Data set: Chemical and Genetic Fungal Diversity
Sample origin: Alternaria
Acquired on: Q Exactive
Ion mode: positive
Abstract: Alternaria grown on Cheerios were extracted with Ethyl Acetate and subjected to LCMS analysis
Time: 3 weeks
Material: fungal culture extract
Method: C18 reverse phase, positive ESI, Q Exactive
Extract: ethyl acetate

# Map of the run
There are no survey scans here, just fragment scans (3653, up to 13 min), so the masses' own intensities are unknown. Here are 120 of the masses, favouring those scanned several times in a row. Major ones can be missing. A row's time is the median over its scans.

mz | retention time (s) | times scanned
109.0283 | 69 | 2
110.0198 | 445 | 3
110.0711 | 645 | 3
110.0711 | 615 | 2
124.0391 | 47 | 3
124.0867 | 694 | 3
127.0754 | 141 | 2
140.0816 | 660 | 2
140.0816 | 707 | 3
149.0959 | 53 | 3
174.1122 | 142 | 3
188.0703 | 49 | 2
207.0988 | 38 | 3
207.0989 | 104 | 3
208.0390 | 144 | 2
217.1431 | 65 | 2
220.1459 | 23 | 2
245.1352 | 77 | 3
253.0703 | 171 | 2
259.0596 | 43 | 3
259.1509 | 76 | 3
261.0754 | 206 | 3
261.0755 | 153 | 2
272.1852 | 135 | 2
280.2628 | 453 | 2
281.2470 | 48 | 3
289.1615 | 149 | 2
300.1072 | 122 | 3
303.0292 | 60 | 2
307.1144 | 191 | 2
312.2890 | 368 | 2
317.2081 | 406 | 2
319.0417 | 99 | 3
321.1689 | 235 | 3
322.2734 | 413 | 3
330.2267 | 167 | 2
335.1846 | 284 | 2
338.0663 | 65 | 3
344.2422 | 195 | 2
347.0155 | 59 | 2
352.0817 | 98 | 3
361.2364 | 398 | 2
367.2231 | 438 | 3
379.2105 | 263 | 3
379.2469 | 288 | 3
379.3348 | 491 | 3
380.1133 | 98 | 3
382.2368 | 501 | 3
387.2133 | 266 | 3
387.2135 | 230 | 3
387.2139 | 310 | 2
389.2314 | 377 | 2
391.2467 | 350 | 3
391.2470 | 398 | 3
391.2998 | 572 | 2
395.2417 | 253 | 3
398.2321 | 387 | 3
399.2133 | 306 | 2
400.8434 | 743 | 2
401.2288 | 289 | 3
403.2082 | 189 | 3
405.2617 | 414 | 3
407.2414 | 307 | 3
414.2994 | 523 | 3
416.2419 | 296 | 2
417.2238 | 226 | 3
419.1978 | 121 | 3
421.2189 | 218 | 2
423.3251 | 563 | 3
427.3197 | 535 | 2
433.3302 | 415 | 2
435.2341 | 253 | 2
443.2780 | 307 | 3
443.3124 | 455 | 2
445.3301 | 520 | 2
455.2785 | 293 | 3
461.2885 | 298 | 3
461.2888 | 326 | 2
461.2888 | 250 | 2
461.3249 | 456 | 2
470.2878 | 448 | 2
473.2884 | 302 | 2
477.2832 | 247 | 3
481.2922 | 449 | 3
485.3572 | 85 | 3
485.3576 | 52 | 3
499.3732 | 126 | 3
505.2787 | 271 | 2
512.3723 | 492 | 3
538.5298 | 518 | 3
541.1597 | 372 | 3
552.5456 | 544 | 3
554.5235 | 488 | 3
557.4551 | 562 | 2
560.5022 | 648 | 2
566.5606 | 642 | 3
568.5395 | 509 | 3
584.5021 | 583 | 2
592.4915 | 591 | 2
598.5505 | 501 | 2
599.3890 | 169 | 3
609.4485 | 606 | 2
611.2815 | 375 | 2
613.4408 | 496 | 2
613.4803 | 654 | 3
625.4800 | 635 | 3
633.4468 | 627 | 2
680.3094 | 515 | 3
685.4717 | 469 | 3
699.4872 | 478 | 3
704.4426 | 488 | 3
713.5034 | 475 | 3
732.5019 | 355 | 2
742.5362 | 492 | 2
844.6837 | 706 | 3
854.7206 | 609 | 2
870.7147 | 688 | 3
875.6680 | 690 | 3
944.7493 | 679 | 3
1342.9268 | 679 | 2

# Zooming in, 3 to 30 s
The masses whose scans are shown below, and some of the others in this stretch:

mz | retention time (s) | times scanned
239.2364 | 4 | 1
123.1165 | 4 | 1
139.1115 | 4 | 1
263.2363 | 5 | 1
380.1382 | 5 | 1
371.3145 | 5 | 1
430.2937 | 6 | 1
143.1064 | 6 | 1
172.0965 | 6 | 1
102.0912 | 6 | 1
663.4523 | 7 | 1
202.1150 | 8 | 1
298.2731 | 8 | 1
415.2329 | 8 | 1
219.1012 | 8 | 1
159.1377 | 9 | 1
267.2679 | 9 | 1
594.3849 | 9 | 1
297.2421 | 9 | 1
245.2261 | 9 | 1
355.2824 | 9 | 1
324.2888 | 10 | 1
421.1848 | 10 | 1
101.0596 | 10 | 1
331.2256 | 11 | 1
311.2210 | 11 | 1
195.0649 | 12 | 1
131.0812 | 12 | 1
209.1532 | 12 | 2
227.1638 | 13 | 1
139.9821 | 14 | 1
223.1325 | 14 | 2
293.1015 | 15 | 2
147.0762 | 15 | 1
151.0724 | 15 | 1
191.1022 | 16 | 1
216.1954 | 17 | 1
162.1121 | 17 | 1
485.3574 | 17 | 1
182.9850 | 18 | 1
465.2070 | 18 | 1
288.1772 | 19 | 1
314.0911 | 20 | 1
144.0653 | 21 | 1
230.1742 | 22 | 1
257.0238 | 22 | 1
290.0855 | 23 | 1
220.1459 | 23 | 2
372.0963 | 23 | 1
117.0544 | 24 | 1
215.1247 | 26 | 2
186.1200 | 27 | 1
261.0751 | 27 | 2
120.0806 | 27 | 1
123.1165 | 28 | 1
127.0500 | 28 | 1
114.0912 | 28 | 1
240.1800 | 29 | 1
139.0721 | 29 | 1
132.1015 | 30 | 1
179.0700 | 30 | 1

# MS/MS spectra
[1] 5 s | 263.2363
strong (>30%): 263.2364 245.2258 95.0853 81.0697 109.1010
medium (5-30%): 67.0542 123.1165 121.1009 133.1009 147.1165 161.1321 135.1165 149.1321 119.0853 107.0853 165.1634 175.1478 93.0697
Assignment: Composition C18H31O+; not identified further. Class: Fatty Acyls.
Peak formulas, by exact mass: 67.0542 C5H7+; 81.0697 C6H9+; 93.0697 C7H9+; 95.0853 C7H11+; 107.0853 C8H11+; 109.1010 C8H13+; 119.0853 C9H11+; 123.1165 C9H15+; 133.1009 C10H13+; 135.1165 C10H15+; 147.1165 C11H15+; 149.1321 C11H17+; 161.1321 C12H17+; 165.1634 C12H21+ (loss of C6H10O); 175.1478 C13H19+ (loss of C5H12O); 245.2258 C18H29+ (loss of H2O); 263.2364 precursor

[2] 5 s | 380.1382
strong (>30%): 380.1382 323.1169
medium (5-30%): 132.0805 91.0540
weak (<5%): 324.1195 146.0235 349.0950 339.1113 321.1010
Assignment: C24H17N3O2, [M+H]+: Benzomalvin B or an isomer (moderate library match). CN1C(=O)c2ccccc2-n2c(nc3ccccc3c2=O)C1=Cc1ccccc1. Compound class: Pyrimidodiazepines.
Peak formulas, by exact mass: 91.0540 C7H7+; 132.0805 C9H10N+; 321.1010 C22H13N2O+ (loss of C2H5NO); 323.1169 C22H15N2O+ (loss of C2H3NO); 339.1113 C22H15N2O2+ (loss of C2H3N); 380.1382 precursor

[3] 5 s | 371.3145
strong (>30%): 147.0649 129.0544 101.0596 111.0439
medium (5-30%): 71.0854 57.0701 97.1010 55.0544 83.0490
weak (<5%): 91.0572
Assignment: Level 2: Di(2-ethylhexyl) adipate | C22H42O4 | [M+H]+ | C(CC)(CCCC)COC(=O)CCCCC(=O)OCC(CC)CCCC Regioisomers cannot be ruled out by MS2. Class: Lipids and lipid-like molecules > Fatty Acyls.
Peak formulas, by exact mass: 55.0544 C4H7+; 57.0701 C4H9+ (piece *CCCC); 71.0854 C5H11+; 101.0596 C5H9O2+; 111.0439 C6H7O2+; 129.0544 C6H9O3+; 147.0649 C6H11O4+

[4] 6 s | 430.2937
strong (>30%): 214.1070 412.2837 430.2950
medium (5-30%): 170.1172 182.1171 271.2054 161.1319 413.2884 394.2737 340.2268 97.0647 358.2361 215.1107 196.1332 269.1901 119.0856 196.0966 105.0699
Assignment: Level 2: C26H39NO4 | [M+H]+ | CCC(C)c1c(O)c(C(=O)C2C3C(C)CC(C)CC3C=CC2C2(C)OC2C)c(O)n1C.
Peak formulas, by exact mass: 97.0647 C6H9O+; 105.0699 C8H9+; 119.0856 C9H11+; 161.1319 C12H17+; 170.1172 C9H16NO2+ (piece *c1c(O)c(C(C)CC)n(C)c1O); 182.1171 C10H16NO2+; 196.0966 C10H14NO3+ (piece *C(=O)c1c(O)c(C(C)CC)n(C)c1O); 196.1332 C11H18NO2+; 214.1070 C10H16NO4+; 340.2268 C22H30NO2+ (loss of C4H10O2); 358.2361 C22H32NO3+ (piece *C1C=CC2CC(C)CC(C)C2C1C(=O)c1c(O)c(C(C)CC)n(C)c1O); 394.2737 C26H36NO2+ (loss of 2 H2O); 412.2837 C26H38NO3+ (loss of H2O); 430.2950 precursor

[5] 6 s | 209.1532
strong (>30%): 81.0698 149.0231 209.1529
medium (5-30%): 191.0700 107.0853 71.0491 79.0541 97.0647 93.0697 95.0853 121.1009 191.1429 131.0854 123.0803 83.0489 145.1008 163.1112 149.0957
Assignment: Composition C13H21O2+; not identified further.
Peak formulas, by exact mass: 71.0491 C4H7O+; 79.0541 C6H7+; 81.0698 C6H9+; 83.0489 C5H7O+; 93.0697 C7H9+; 95.0853 C7H11+; 97.0647 C6H9O+; 107.0853 C8H11+; 123.0803 C8H11O+ (loss of C5H10O); 131.0854 C10H11+; 145.1008 C11H13+; 149.0957 C10H13O+ (loss of C3H8O); 163.1112 C11H15O+ (loss of C2H6O); 191.1429 C13H19O+ (loss of H2O); 209.1529 precursor

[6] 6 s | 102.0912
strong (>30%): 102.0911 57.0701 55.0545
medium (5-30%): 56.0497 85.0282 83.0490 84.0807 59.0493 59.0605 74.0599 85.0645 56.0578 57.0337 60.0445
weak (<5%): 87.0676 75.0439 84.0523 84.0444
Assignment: Composition C5H12NO+; not identified further.
Peak formulas, by exact mass: 55.0545 C4H7+ (loss of CH5NO); 56.0497 C3H6N+ (loss of C2H6O); 57.0337 C3H5O+ (loss of C2H7N); 57.0701 C4H9+ (loss of CH3NO); 59.0493 C3H7O+ (loss of C2H5N); 60.0445 C2H6NO+ (loss of C3H6); 74.0599 C3H8NO+ (loss of C2H4); 84.0807 C5H10N+ (loss of H2O); 85.0645 C5H9O+ (loss of NH3); 102.0911 precursor

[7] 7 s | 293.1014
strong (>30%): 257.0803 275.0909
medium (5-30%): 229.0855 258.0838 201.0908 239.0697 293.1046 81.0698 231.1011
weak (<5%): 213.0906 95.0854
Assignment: [M+H]+ of C15H16O6. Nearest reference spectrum Altenuene, COc1cc(O)c2c(c1)C1=CC(O)C(O)CC1(C)OC2=O; the fit is partial, so an isomer is as likely. (Organoheterocyclic compounds > Benzopyrans).
Peak formulas, by exact mass: 201.0908 C13H13O2+ (loss of C2H4O4); 213.0906 C14H13O2+ (loss of CH4O4); 229.0855 C14H13O3+ (loss of CH2O2 + H2O); 231.1011 C14H15O3+ (loss of CH2O3); 239.0697 C15H11O3+ (loss of 3 H2O); 257.0803 C15H13O4+ (loss of 2 H2O); 275.0909 C15H15O5+ (loss of H2O); 293.1046 precursor

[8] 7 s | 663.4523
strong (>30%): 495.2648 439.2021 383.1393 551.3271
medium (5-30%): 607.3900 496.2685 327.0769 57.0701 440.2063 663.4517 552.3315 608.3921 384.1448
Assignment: Tris(2,4-di-tert-butylphenyl)phosphate, C42H63O4P, [M+H]+, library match (level 2). SMILES CC(C)(C)c1ccc(OP(=O)(Oc2ccc(C(C)(C)C)cc2C(C)(C)C)Oc2ccc(C(C)(C)C)cc2C(C)(C)C)c(C(C)(C)C)c1 A positional isomer or stereoisomer could give the same spectrum. Class: Organic phosphoric acids and derivatives.
Peak formulas, by exact mass: 327.0769 C18H16O4P+; 383.1393 C22H24O4P+; 439.2021 C26H32O4P+; 495.2648 C30H40O4P+; 551.3271 C34H48O4P+; 607.3900 C38H56O4P+ (loss of C4H8); 663.4517 precursor

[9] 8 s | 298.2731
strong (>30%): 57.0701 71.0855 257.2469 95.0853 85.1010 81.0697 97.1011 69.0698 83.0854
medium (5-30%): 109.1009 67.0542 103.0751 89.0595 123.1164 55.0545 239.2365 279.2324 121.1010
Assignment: Composition C18H36NO2+; not identified further.
Peak formulas, by exact mass: 55.0545 C4H7+; 57.0701 C4H9+; 67.0542 C5H7+; 69.0698 C5H9+; 71.0855 C5H11+; 81.0697 C6H9+; 83.0854 C6H11+; 85.1010 C6H13+; 95.0853 C7H11+; 97.1011 C7H13+; 103.0751 C5H11O2+; 109.1009 C8H13+; 123.1164 C9H15+; 239.2365 C16H31O+ (loss of C2H5NO); 257.2469 C16H33O2+ (loss of C2H3N)

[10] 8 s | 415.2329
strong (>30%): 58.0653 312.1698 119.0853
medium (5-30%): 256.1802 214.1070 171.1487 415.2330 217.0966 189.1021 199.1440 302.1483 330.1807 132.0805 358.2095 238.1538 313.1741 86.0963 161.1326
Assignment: C22H30N4O4, [M+H]+: Tentoxin or an isomer (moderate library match). CC(C)CC1NC(=O)C(C)N(C)C(=O)CNC(=O)C(=Cc2ccccc2)N(C)C1=O. Compound class: Organic acids and derivatives > Carboxylic acids and derivatives.
Peak formulas, by exact mass: 58.0653 C3H8N+; 86.0963 C5H12N+; 132.0805 C9H10N+; 171.1487 C9H19N2O+; 189.1021 C11H13N2O+; 199.1440 C10H19N2O2+; 217.0966 C12H13N2O2+; 238.1538 C12H20N3O2+; 256.1802 C16H22N3+; 312.1698 C18H22N3O2+; 330.1807 C18H24N3O3+ (loss of C4H7NO); 415.2330 precursor

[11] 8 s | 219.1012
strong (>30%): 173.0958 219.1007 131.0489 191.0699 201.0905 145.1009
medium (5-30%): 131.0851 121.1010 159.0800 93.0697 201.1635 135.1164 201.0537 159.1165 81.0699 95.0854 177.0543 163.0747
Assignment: Composition C13H15O3+; not identified further.
Peak formulas, by exact mass: 81.0699 C6H9+; 93.0697 C7H9+; 95.0854 C7H11+; 131.0489 C9H7O+ (loss of C4H8O2); 131.0851 C10H11+ (loss of C3H4O3); 135.1164 C10H15+ (loss of C3O3); 145.1009 C11H13+ (loss of C2H2O3); 159.0800 C11H11O+ (loss of C2H4O2); 163.0747 C10H11O2+ (loss of C3H4O); 173.0958 C12H13O+ (loss of CH2O2); 177.0543 C10H9O3+ (loss of C3H6); 191.0699 C11H11O3+ (loss of C2H4); 201.0905 C13H13O2+ (loss of H2O); 219.1007 precursor

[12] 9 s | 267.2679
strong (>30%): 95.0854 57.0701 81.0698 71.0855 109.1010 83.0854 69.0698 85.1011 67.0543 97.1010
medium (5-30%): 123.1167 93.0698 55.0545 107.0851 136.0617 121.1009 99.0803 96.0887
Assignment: Ion C18H35O+, likely [M+H]+ of C18H34O; structure open.
Possible structures for C18H34O [M+H]+ (probability): octadec-1-yn-3-ol, C#CC(O)CCCCCCCCCCCCCCC (5%); octadec-1-en-5-one, C=CCCC(=O)CCCCCCCCCCCCC (5%); octadec-17-en-6-one, C=CCCCCCCCCCCC(=O)CCCCC (4%); something else (86%)
Peak formulas, by exact mass: 55.0545 C4H7+; 57.0701 C4H9+; 67.0543 C5H7+; 69.0698 C5H9+; 71.0855 C5H11+; 81.0698 C6H9+; 83.0854 C6H11+; 85.1011 C6H13+; 93.0698 C7H9+; 95.0854 C7H11+; 97.1010 C7H13+; 99.0803 C6H11O+; 107.0851 C8H11+; 109.1010 C8H13+; 123.1167 C9H15+

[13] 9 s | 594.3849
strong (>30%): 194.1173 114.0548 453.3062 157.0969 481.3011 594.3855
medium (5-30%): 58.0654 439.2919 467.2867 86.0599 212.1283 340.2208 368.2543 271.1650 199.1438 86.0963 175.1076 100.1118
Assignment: Tentative: Destruxin B (C30H51N5O7, [M+H]+), CCC(C)C1NC(=O)C2CCCN2C(=O)C(CC(C)C)OC(=O)CCNC(=O)C(C)N(C)C(=O)C(C(C)C)N(C)C1=O, or a close isomer. Class: Peptidomimetics.
Peak formulas, by exact mass: 58.0654 C3H8N+; 86.0599 C4H8NO+; 86.0963 C5H12N+; 114.0548 C5H8NO2+; 157.0969 C7H13N2O2+; 175.1076 C7H15N2O3+; 194.1173 C11H16NO2+; 199.1438 C10H19N2O2+; 212.1283 C11H18NO3+; 271.1650 C13H23N2O4+; 368.2543 C19H34N3O4+; 453.3062 C23H41N4O5+; 481.3011 C24H41N4O6+; 594.3855 precursor

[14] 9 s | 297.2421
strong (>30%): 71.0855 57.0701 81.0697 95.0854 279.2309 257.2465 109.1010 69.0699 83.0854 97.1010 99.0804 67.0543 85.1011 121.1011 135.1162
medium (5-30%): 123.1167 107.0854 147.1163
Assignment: Composition C18H33O3+; not identified further. May be an in-source fragment.
Peak formulas, by exact mass: 57.0701 C4H9+; 67.0543 C5H7+; 69.0699 C5H9+; 71.0855 C5H11+; 81.0697 C6H9+; 83.0854 C6H11+; 85.1011 C6H13+; 95.0854 C7H11+; 97.1010 C7H13+; 99.0804 C6H11O+; 107.0854 C8H11+; 109.1010 C8H13+; 123.1167 C9H15+; 135.1162 C10H15+; 147.1163 C11H15+; 279.2309 C18H31O2+ (loss of H2O)

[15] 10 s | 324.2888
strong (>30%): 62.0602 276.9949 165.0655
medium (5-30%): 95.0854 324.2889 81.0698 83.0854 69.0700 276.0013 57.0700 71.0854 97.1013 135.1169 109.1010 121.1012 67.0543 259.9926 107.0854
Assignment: Level 3: NAE 18:2 | C20H37NO2 | [M+H]+.
Peak formulas, by exact mass: 57.0700 C4H9+; 62.0602 C2H8NO+; 67.0543 C5H7+; 69.0700 C5H9+; 71.0854 C5H11+; 81.0698 C6H9+; 83.0854 C6H11+; 95.0854 C7H11+; 97.1013 C7H13+; 107.0854 C8H11+; 109.1010 C8H13+; 135.1169 C10H15+; 324.2889 precursor

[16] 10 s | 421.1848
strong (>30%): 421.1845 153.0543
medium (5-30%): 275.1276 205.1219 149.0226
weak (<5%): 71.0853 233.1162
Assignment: Ion C22H29O8+, likely [M+H]+ of C22H28O8; structure open.
Possible structures for C22H28O8 [M+H]+ (probability): Aspertetranone C, Cc1oc(=O)c2c(c1C)OC1(C)C(C2)C(C)C2(O)CC(=O)C(C)(C)C(=O)C2(O)C1O (8%); Emerone A, Cc1oc(=O)c2c(c1C)OC1(C)C(O)C(=O)C3(O)C(C)(C)C(=O)CC3(O)C(C)C1C2 (7%); something else (85%)
Peak formulas, by exact mass: 71.0853 C5H11+; 149.0226 C8H5O3+; 153.0543 C8H9O3+; 205.1219 C13H17O2+; 233.1162 C14H17O3+; 275.1276 C16H19O4+; 421.1845 precursor

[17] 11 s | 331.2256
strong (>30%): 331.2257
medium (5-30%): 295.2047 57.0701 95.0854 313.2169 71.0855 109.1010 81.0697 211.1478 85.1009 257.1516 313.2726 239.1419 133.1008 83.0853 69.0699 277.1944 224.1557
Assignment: Composition C21H31O3+; not identified further.
Peak formulas, by exact mass: 57.0701 C4H9+; 69.0699 C5H9+; 71.0855 C5H11+; 81.0697 C6H9+; 83.0853 C6H11+; 85.1009 C6H13+; 95.0854 C7H11+; 109.1010 C8H13+; 133.1008 C10H13+; 211.1478 C16H19+; 224.1557 C17H20+•; 277.1944 C21H25+ (loss of 3 H2O); 295.2047 C21H27O+ (loss of 2 H2O); 331.2257 precursor

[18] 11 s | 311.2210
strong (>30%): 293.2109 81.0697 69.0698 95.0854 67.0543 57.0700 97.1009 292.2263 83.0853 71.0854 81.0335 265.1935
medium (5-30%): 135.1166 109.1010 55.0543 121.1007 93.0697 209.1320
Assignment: Composition C18H31O4+; not identified further.
Peak formulas, by exact mass: 55.0543 C4H7+; 57.0700 C4H9+; 67.0543 C5H7+; 69.0698 C5H9+; 71.0854 C5H11+; 81.0335 C5H5O+; 81.0697 C6H9+; 83.0853 C6H11+; 93.0697 C7H9+; 95.0854 C7H11+; 97.1009 C7H13+; 109.1010 C8H13+; 135.1166 C10H15+; 209.1320 C16H17+; 293.2109 C18H29O3+ (loss of H2O)

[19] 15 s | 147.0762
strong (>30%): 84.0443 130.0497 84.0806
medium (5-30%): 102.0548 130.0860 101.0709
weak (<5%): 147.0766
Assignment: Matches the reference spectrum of Glutamine. Formula C5H10N2O3, ion [M+H]+, structure N=C(O)CCC(N)C(=O)O. Isomers are not excluded. Compound class: Organic acids and derivatives / Carboxylic acids and derivatives.
Peak formulas, by exact mass: 84.0443 C4H6NO+ (loss of CH5NO2); 101.0709 C4H9N2O+ (loss of CH2O2); 102.0548 C4H8NO2+ (loss of CH3NO); 130.0497 C5H8NO3+ (loss of NH3); 147.0766 precursor

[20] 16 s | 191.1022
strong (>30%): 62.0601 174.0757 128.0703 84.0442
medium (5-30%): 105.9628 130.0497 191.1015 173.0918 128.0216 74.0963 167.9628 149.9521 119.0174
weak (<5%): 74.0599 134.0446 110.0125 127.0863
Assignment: Ion C7H15N2O4+, likely [M+H]+ of C7H14N2O4; structure open. Class: Carboxylic acids and derivatives.
Possible structures for C7H14N2O4 [M+H]+ (probability): n5-(2-hydroxyethyl)-l-glutamine, NC(CCC(=O)NCCO)C(=O)O (23%); 2-amino-5-(2-aminoethoxy)-5-oxopentanoic acid, NCCOC(=O)CCC(N)C(=O)O (9%); something else (68%)
Peak formulas, by exact mass: 62.0601 C2H8NO+; 74.0599 C3H8NO+; 74.0963 C4H12N+; 84.0442 C4H6NO+; 127.0863 C6H11N2O+ (loss of CH2O2 + H2O); 128.0703 C6H10NO2+ (loss of CH5NO2); 130.0497 C5H8NO3+ (loss of C2H7NO); 134.0446 C4H8NO4+ (loss of C3H7N); 173.0918 C7H13N2O3+ (loss of H2O); 174.0757 C7H12NO4+ (loss of NH3); 191.1015 precursor

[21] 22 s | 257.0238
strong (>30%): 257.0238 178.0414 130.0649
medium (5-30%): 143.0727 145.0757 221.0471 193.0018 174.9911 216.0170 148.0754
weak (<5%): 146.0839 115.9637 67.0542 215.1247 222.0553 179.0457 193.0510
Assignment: Best ion formula, uncertain: C11H11Cl2N2O+.
Possible structures for C11H10Cl2N2O [M+H]+ (probability): Cc1[nH]c2ccccc2c1NC(=O)C(Cl)Cl (in silico) (8%); 2,2-dichloro-N-(2-methyl-1H-indol-4-yl)acetamide, Cc1cc2c(NC(=O)C(Cl)Cl)cccc2[nH]1 (3%); O=C(NCc1c[nH]c2ccccc12)C(Cl)Cl (in silico) (3%); something else (86%)
Peak formulas, by exact mass: 67.0542 C5H7+; 130.0649 C9H8N+; 143.0727 C10H9N+•; 145.0757 C9H9N2+; 148.0754 C9H10NO+; 178.0414 C10H9ClN+ (loss of CH2ClNO); 221.0471 C11H10ClN2O+ (loss of HCl); 257.0238 precursor

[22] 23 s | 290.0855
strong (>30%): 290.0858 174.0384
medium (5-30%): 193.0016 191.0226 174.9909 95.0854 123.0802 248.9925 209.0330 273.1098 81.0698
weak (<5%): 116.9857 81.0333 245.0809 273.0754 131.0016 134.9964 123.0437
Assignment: Ion C10H13N5NaO4+, likely [M+Na]+ of C10H13N5O4; structure open.
Peak formulas, by exact mass: 81.0333 C5H5O+; 81.0698 C6H9+; 95.0854 C7H11+; 123.0437 C7H7O2+; 174.0384 C5H5N5NaO+; 290.0858 precursor

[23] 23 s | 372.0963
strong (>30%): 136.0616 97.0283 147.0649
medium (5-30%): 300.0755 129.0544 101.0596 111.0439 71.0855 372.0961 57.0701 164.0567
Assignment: Ion C13H18N5O6S+, likely [M+H]+ of C13H17N5O6S; structure open. Class: 5'-deoxyribonucleosides.
Possible structures for C13H17N5O6S [M+H]+ (probability): Nc1ncnc2c1ncn2C1OC(CS(=O)CCC(=O)O)C(O)C1O (in silico) (12%); something else (88%)
Peak formulas, by exact mass: 57.0701 C4H9+; 71.0855 C5H11+; 97.0283 C5H5O2+; 101.0596 C5H9O2+; 111.0439 C6H7O2+; 129.0544 C6H9O3+; 136.0616 C5H6N5+; 147.0649 C6H11O4+; 164.0567 C6H6N5O+; 300.0755 C10H14N5O4S+ (loss of C3H4O2); 372.0961 precursor

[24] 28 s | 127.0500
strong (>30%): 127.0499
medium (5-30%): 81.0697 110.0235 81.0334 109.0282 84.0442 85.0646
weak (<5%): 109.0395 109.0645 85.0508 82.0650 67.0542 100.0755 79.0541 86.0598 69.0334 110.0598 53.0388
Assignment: Ion C5H7N2O2+, likely [M+H]+ of C5H6N2O2; structure open.

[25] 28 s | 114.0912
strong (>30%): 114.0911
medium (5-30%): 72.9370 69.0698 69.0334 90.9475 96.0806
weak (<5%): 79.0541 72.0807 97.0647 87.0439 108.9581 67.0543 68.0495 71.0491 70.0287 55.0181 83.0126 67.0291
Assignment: Ion C6H12NO+, likely [M+H]+ of C6H11NO; structure open.
Possible structures for C6H11NO [M+H]+ (probability): Caprolactam, OC1=NCCCCC1 (26%); 3-iminohexan-2-one, CCCC(=N)C(C)=O (5%); something else (69%)
Peak formulas, by exact mass: 55.0181 C3H3O+ (loss of C3H9N); 67.0543 C5H7+ (loss of CH5NO); 68.0495 C4H6N+ (loss of C2H6O); 69.0334 C4H5O+ (loss of C2H7N); 69.0698 C5H9+ (loss of CH3NO); 70.0287 C3H4NO+ (loss of C3H8); 71.0491 C4H7O+ (loss of C2H5N); 72.0807 C4H10N+ (loss of C2H2O); 79.0541 C6H7+ (loss of H2O + NH3); 96.0806 C6H10N+ (loss of H2O); 97.0647 C6H9O+ (loss of NH3); 114.0911 precursor

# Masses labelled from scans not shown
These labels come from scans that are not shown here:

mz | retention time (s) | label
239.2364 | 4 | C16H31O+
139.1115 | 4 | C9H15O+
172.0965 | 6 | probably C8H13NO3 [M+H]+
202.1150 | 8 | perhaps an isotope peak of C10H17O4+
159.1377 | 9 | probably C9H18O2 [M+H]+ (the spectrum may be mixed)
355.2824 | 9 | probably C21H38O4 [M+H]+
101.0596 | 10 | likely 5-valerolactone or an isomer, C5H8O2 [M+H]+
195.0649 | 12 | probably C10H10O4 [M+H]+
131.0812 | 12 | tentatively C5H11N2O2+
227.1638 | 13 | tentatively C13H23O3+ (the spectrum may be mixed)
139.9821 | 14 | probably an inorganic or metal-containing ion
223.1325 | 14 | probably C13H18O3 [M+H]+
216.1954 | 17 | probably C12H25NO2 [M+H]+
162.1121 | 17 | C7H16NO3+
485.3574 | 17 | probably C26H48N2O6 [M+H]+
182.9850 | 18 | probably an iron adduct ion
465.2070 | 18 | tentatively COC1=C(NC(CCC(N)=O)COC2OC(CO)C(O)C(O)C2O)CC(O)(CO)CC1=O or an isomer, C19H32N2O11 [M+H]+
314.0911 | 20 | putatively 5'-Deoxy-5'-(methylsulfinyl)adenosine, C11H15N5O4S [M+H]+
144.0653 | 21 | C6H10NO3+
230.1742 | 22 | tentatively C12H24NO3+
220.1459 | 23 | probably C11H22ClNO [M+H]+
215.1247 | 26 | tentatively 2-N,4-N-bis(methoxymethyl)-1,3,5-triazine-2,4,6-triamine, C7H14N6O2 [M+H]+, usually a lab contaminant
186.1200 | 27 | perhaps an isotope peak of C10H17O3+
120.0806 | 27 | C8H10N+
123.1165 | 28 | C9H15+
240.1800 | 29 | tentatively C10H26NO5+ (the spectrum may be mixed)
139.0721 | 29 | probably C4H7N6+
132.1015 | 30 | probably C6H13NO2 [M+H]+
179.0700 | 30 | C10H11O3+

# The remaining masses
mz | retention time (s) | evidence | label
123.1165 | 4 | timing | probably [M+H-2H2O]+ of the molecule that gives 159.1377 (C9H18O2)
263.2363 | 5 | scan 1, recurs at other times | C18H31O+ (perhaps background, or a peak's tail)
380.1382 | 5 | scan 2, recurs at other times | tentatively Benzomalvin B or an isomer, C24H17N3O2 [M+H]+ (perhaps background, or a peak's tail)
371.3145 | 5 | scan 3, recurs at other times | putatively Di(2-ethylhexyl) adipate, C22H42O4 [M+H]+, usually a lab contaminant (perhaps background, or a peak's tail)
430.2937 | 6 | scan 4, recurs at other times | putatively CCC(C)c1c(O)c(C(=O)C2C3C(C)CC(C)CC3C=CC2C2(C)OC2C)c(O)n1C, C26H39NO4 [M+H]+ (perhaps background, or a peak's tail)
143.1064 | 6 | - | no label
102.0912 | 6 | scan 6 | C5H12NO+
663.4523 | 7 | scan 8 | putatively Tris(2,4-di-tert-butylphenyl)phosphate, C42H63O4P [M+H]+, usually a lab contaminant
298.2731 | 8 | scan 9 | C18H36NO2+
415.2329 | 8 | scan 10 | tentatively Tentoxin or an isomer, C22H30N4O4 [M+H]+
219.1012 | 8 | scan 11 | C13H15O3+
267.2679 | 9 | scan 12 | probably C18H34O [M+H]+
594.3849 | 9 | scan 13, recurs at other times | tentatively Destruxin B or an isomer, C30H51N5O7 [M+H]+ (perhaps background, or a peak's tail)
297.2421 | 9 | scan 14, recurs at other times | C18H33O3+ (perhaps background, or a peak's tail)
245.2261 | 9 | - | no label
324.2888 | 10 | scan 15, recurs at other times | NAE 18:2, C20H37NO2 [M+H]+ (perhaps background, or a peak's tail)
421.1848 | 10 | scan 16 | probably C22H28O8 [M+H]+
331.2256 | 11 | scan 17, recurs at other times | C21H31O3+ (perhaps background, or a peak's tail)
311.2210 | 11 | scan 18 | C18H31O4+
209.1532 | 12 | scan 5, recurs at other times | C13H21O2+ (perhaps background, or a peak's tail)
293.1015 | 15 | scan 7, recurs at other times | tentatively Altenuene or an isomer, C15H16O6 [M+H]+ (perhaps background, or a peak's tail)
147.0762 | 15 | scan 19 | putatively Glutamine, C5H10N2O3 [M+H]+
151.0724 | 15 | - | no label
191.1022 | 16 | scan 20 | probably C7H14N2O4 [M+H]+
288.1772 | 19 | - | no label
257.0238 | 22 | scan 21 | tentatively C11H11Cl2N2O+
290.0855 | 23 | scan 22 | probably C10H13N5O4 [M+Na]+
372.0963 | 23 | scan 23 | probably C13H17N5O6S [M+H]+
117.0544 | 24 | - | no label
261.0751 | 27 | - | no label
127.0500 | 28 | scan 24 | probably C5H6N2O2 [M+H]+
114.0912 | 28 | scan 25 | probably C6H11NO [M+H]+

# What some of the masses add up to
- At 9 s, 2 masses probably come from one molecule, C9H18O2: 159.1377 [M+H]+ and 123.1165 [M+H-2H2O]+.